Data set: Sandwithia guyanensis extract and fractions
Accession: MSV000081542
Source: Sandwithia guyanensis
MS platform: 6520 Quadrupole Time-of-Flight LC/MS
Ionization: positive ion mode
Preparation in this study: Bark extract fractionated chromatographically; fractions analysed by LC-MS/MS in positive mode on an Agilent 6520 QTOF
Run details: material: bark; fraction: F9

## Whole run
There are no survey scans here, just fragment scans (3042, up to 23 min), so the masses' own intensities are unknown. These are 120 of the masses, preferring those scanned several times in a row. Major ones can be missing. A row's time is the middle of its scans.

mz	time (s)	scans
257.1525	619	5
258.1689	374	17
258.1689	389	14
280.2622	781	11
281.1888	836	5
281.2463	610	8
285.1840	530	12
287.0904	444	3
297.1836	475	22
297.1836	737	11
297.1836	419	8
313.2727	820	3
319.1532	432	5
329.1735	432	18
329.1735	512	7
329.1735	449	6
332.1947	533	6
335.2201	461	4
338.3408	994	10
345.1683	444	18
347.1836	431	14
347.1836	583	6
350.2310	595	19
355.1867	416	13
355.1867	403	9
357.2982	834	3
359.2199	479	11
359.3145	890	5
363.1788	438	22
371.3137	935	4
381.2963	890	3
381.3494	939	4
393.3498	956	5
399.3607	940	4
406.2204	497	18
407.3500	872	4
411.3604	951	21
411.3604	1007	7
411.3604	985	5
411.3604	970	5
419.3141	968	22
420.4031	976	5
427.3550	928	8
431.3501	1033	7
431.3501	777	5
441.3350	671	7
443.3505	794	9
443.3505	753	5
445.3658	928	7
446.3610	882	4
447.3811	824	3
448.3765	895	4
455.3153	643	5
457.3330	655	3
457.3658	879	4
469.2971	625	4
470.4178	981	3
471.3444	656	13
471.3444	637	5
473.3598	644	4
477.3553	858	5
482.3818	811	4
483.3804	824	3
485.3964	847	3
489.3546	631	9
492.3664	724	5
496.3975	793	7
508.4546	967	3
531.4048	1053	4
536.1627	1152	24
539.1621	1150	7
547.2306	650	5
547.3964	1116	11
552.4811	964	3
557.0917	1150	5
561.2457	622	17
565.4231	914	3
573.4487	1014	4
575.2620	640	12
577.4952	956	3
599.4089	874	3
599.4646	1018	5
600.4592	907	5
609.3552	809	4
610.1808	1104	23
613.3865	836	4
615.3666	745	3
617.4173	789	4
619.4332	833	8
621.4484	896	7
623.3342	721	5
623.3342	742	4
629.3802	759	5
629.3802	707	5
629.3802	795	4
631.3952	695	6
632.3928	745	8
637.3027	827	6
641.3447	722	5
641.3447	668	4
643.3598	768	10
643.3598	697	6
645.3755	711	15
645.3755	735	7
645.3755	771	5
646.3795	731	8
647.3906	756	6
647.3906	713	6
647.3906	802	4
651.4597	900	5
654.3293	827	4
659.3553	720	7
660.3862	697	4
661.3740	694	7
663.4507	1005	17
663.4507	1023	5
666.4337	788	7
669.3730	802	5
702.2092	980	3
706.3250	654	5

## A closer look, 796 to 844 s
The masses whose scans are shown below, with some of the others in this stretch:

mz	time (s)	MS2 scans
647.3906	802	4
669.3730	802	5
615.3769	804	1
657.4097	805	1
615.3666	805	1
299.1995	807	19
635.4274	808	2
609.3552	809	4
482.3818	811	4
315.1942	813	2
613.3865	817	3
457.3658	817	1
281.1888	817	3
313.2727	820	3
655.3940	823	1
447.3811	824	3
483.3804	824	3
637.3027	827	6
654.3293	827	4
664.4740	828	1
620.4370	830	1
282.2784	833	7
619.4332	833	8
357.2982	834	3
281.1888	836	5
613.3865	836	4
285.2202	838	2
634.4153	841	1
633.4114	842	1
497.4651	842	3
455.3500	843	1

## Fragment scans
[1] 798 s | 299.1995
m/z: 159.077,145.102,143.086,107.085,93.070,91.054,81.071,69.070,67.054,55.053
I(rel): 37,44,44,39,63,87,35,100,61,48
The ion is C20H27O2+. (p = 0.99).
Assigned peaks:
67.054 = C5H7+
69.070 = C5H9+
81.071 = C6H9+
91.054 = C7H7+
93.070 = C7H9+
143.086 = C11H11+
145.102 = C11H13+

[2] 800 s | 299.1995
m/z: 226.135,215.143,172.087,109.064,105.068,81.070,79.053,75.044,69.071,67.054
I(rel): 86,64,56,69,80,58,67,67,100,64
Ion formula probably C20H27O2+.

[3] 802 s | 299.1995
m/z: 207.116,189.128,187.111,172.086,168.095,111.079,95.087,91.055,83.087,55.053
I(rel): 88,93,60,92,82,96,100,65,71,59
Ion formula probably C20H27O2+.

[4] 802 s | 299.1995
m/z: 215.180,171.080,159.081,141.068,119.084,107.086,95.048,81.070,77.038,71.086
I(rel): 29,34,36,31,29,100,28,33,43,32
The ion is C20H27O2+. (p = 0.98).
Assigned peaks:
71.086 = C5H11+
77.038 = C6H5+
81.070 = C6H9+
107.086 = C8H11+
159.081 = C11H11O+
171.080 = C12H11O+
215.180 = C16H23+ (loss of C4H4O2)
Structure candidates for C20H26O2 [M+H]+, most likely first:
6-Methylenetestosterone, C=C1CC2C(CCC3(C)C(O)CCC23)C2(C)C=CC(=O)C=C12: 18%
C=C1CCC2C3CC(O)C4=CC(=O)C=CC4(C)C3CCC12C: 8%
not listed: 74%

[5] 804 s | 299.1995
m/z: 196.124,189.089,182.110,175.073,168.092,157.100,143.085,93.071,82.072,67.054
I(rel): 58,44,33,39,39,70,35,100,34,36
The ion is C20H27O2+. (p = 0.98).
Assigned peaks:
67.054 = C5H7+
93.071 = C7H9+
143.085 = C11H11+
157.100 = C12H13+
182.110 = C14H14+•
196.124 = C15H16+•

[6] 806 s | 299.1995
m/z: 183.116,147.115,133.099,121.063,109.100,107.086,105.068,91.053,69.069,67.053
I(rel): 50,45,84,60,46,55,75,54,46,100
The ion is C20H27O2+. Some main peaks are unassigned, so the spectrum may be mixed.

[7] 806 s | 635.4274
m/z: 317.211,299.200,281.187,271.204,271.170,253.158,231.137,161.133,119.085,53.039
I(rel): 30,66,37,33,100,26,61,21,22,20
Ion formula probably C40H59O6+. (p = 0.68).
Assigned peaks:
53.039 = C4H5+
119.085 = C9H11+
161.133 = C12H17+
231.137 = C15H19O2+
253.158 = C18H21O+
271.170 = C18H23O2+
299.200 = C20H27O2+
317.211 = C20H29O3+

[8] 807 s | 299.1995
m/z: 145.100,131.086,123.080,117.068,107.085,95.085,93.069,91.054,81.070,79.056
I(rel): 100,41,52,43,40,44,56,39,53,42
The ion is C20H27O2+.

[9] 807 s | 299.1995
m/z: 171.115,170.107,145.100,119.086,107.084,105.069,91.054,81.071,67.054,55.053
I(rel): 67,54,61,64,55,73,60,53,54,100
Ion formula probably C20H27O2+.

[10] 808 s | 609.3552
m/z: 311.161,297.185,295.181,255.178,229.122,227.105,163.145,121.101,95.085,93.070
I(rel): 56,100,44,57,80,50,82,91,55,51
Ion formula probably C40H49O5+. This ion alone may not settle the call.

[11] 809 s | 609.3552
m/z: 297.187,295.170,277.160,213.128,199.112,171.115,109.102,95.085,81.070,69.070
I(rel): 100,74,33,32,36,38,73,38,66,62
Ion formula probably C40H49O5+. This ion alone may not settle the call. (p = 0.55).
Assigned peaks:
69.070 = C5H9+
81.070 = C6H9+
95.085 = C7H11+
109.102 = C8H13+
199.112 = C14H15O+
213.128 = C15H17O+
277.160 = C20H21O+
295.170 = C20H23O2+

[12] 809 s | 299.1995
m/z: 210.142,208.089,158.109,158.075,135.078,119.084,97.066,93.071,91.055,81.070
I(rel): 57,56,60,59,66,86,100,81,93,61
The ion is C20H27O2+.

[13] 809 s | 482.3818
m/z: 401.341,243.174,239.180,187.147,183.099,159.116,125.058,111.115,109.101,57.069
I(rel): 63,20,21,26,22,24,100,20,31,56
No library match. No formula scored well. Small ions: 109.101 C8H13+, 57.069 C4H9+.

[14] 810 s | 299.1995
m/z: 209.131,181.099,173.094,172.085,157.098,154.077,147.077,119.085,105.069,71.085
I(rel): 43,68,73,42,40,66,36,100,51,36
The ion is C20H27O2+.

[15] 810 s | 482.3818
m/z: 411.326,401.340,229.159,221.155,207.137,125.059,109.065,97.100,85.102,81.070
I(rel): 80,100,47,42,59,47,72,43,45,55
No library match. Formula candidates: C28H52NO5+ 0.63. If C28H52NO5+: assigned ions: 411.326 C28H43O2+, 401.340 C27H45O2+, 229.159 C16H21O+, 125.059 C7H9O2+, 109.065 C7H9O+, 81.070 C6H9+.

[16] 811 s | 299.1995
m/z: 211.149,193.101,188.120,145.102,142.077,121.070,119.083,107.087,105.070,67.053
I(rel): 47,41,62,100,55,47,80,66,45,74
The ion is C20H27O2+.

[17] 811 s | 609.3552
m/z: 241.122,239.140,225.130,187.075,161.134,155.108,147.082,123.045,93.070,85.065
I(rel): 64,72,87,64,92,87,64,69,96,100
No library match. No formula scored well. Small ions: 93.070 C7H9+.

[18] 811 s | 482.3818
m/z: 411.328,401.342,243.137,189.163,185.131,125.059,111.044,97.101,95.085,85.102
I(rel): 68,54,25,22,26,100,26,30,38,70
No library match. No formula scored well. Small ions: 111.044 C6H7O2+, 97.101 C7H13+, 85.102 C6H13+.

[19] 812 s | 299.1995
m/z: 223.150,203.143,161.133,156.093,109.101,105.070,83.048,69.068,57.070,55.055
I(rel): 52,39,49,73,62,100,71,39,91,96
The ion is C20H27O2+. (p = 0.93).
Assigned peaks:
55.055 = C4H7+
57.070 = C4H9+
105.070 = C8H9+
109.101 = C8H13+
156.093 = C12H12+•
161.133 = C12H17+
203.143 = C14H19O+ (loss of C6H8O)

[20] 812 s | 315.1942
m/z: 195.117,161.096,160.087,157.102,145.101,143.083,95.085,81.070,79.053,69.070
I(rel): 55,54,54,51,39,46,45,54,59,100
The ion is C20H27O3+. (p = 0.98).
Assigned peaks:
69.070 = C5H9+
81.070 = C6H9+
95.085 = C7H11+
145.101 = C11H13+
157.102 = C12H13+
160.087 = C11H12O+•
161.096 = C11H13O+
195.117 = C15H15+

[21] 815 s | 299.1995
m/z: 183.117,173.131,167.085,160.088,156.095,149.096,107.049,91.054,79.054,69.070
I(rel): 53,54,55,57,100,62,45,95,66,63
Ion formula probably C20H27O2+. (p = 0.85).
Assigned peaks:
69.070 = C5H9+
79.054 = C6H7+
91.054 = C7H7+
107.049 = C7H7O+
149.096 = C10H13O+
160.088 = C11H12O+•
167.085 = C13H11+
183.117 = C14H15+

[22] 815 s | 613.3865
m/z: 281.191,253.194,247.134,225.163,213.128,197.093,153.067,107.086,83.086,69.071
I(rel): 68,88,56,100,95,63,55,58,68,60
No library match. No formula scored well. Small ions: 107.086 C8H11+, 83.086 C6H11+.

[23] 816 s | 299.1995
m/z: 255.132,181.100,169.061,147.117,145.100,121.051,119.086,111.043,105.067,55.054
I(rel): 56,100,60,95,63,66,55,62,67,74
Ion formula probably C20H27O2+.

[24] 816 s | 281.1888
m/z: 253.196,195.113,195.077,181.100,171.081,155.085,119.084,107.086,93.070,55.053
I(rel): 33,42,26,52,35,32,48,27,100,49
Ion formula probably C20H25O+.

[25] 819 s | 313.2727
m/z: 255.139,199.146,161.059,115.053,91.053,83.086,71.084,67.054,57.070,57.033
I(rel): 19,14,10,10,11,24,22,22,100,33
The ion is C19H37O3+. (p = 1.00). Likely class: Glycerolipids.
Assigned peaks:
57.033 = C3H5O+
57.070 = C4H9+
67.054 = C5H7+
83.086 = C6H11+

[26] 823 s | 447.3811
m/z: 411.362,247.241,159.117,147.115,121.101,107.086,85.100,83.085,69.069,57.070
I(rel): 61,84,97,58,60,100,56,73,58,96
The ion is C29H51O3+. (p = 0.99). Likely class: Steroids and steroid derivatives.
Assigned peaks:
57.070 = C4H9+
69.069 = C5H9+
83.085 = C6H11+
107.086 = C8H11+
121.101 = C9H13+
159.117 = C12H15+
247.241 = C18H31+
411.362 = C29H47O+ (loss of 2 H2O)

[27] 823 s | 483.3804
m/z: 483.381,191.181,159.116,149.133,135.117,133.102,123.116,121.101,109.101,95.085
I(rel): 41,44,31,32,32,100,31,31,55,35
Likely formula C32H50O3 ([M+H]+, ion C32H51O3+). (p = 0.85). Likely class: Prenol lipids.
Assigned peaks:
95.085 = C7H11+
109.101 = C8H13+
121.101 = C9H13+
123.116 = C9H15+
133.102 = C10H13+
135.117 = C10H15+
149.133 = C11H17+
159.116 = C12H15+
483.381 = C32H51O3+ (precursor)

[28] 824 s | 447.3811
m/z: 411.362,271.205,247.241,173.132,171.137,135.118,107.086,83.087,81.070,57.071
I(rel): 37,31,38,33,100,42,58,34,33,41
Ion formula probably C29H51O3+.

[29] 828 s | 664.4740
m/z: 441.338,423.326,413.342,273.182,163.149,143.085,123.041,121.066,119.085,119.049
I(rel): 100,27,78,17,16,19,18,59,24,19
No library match. No formula scored well. Small ions: 163.149 C12H19+, 119.085 C9H11+.

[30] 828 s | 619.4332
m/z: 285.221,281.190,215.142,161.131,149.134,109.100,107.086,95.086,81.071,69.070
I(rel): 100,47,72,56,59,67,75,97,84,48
Ion formula probably C40H59O5+. (p = 0.81).
Assigned peaks:
69.070 = C5H9+
95.086 = C7H11+
107.086 = C8H11+
109.100 = C8H13+
281.190 = C20H25O+
285.221 = C20H29O+

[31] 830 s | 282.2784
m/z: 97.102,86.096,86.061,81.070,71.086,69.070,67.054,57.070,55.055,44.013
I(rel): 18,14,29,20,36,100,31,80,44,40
The ion is C18H36NO+. (p = 1.00).
Assigned peaks:
44.013 = CH2NO+
55.055 = C4H7+
57.070 = C4H9+
67.054 = C5H7+
69.070 = C5H9+
71.086 = C5H11+
81.070 = C6H9+
86.061 = C4H8NO+
86.096 = C5H12N+
97.102 = C7H13+

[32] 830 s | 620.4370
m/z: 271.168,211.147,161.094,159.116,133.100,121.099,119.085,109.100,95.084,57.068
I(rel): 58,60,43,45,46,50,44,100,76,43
Ion formula probably C40H59O5+. What was isolated is the M+1 isotope of that ion.

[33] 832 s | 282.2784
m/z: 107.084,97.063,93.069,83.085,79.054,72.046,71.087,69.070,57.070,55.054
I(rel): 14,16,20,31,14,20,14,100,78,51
The ion is C18H36NO+. (p = 1.00).
Assigned peaks:
55.054 = C4H7+
57.070 = C4H9+
69.070 = C5H9+
79.054 = C6H7+
83.085 = C6H11+
93.069 = C7H9+

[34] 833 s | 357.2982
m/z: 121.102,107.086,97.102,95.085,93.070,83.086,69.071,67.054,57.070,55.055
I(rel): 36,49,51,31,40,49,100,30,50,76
[M+H]+ of MG 18:1, C21H40O4. (p = 0.94).
Assigned peaks:
55.055 = C4H7+
57.070 = C4H9+
67.054 = C5H7+
69.071 = C5H9+
83.086 = C6H11+
93.070 = C7H9+
95.085 = C7H11+
107.086 = C8H11+
121.102 = C9H13+

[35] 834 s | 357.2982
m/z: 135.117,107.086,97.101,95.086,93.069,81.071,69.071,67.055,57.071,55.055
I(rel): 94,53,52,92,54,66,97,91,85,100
[M+H]+ of MG 18:1, C21H40O4. (p = 0.94).
Assigned peaks:
55.055 = C4H7+
57.071 = C4H9+
67.055 = C5H7+
69.071 = C5H9+
81.071 = C6H9+
93.069 = C7H9+
95.086 = C7H11+
97.101 = C7H13+
107.086 = C8H11+
135.117 = C10H15+

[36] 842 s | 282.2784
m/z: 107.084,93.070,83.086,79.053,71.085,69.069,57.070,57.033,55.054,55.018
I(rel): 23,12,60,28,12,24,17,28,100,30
The ion is C18H36NO+. (p = 1.00). Likely class: Fatty Acyls.
Assigned peaks:
55.018 = C3H3O+
55.054 = C4H7+
57.033 = C3H5O+
57.070 = C4H9+
69.069 = C5H9+
71.085 = C5H11+
79.053 = C6H7+
83.086 = C6H11+
93.070 = C7H9+

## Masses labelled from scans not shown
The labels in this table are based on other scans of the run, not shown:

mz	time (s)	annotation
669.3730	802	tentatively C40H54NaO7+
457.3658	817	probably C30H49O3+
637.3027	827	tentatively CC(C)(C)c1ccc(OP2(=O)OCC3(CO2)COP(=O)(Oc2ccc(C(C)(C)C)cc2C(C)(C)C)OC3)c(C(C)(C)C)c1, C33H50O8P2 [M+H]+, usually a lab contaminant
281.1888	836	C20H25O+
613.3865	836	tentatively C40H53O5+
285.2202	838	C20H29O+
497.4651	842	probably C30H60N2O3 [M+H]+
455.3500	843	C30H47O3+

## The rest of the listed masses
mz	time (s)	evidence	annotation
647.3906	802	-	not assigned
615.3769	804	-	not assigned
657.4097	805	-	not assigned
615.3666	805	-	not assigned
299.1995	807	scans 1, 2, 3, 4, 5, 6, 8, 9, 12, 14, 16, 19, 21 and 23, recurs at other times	C20H27O2+ (perhaps background, or a peak's tail)
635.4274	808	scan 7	tentatively C40H59O6+
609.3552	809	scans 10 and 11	tentatively C40H49O5+
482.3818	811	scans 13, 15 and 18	not assigned
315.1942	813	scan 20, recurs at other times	C20H27O3+ (perhaps background, or a peak's tail)
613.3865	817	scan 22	not assigned
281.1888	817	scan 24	tentatively C20H25O+
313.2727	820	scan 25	C19H37O3+
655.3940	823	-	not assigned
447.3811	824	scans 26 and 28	C29H51O3+
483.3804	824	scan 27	probably C32H50O3 [M+H]+
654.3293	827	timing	probably [M+NH4]+ of the molecule that gives 637.3027 (C33H50O8P2), usually a lab contaminant
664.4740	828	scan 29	not assigned
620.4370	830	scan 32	perhaps an isotope peak of C40H59O5+
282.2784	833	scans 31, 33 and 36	C18H36NO+
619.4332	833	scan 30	tentatively C40H59O5+
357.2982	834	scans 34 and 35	MG 18:1, C21H40O4 [M+H]+
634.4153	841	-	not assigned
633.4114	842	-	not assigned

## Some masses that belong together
- At 827 s, 2 masses probably come from one molecule, tentatively CC(C)(C)c1ccc(OP2(=O)OCC3(CO2)COP(=O)(Oc2ccc(C(C)(C)C)cc2C(C)(C)C)OC3)c(C(C)(C)C)c1 (C33H50O8P2), usually a lab contaminant: 637.3027 [M+H]+ and 654.3293 [M+NH4]+.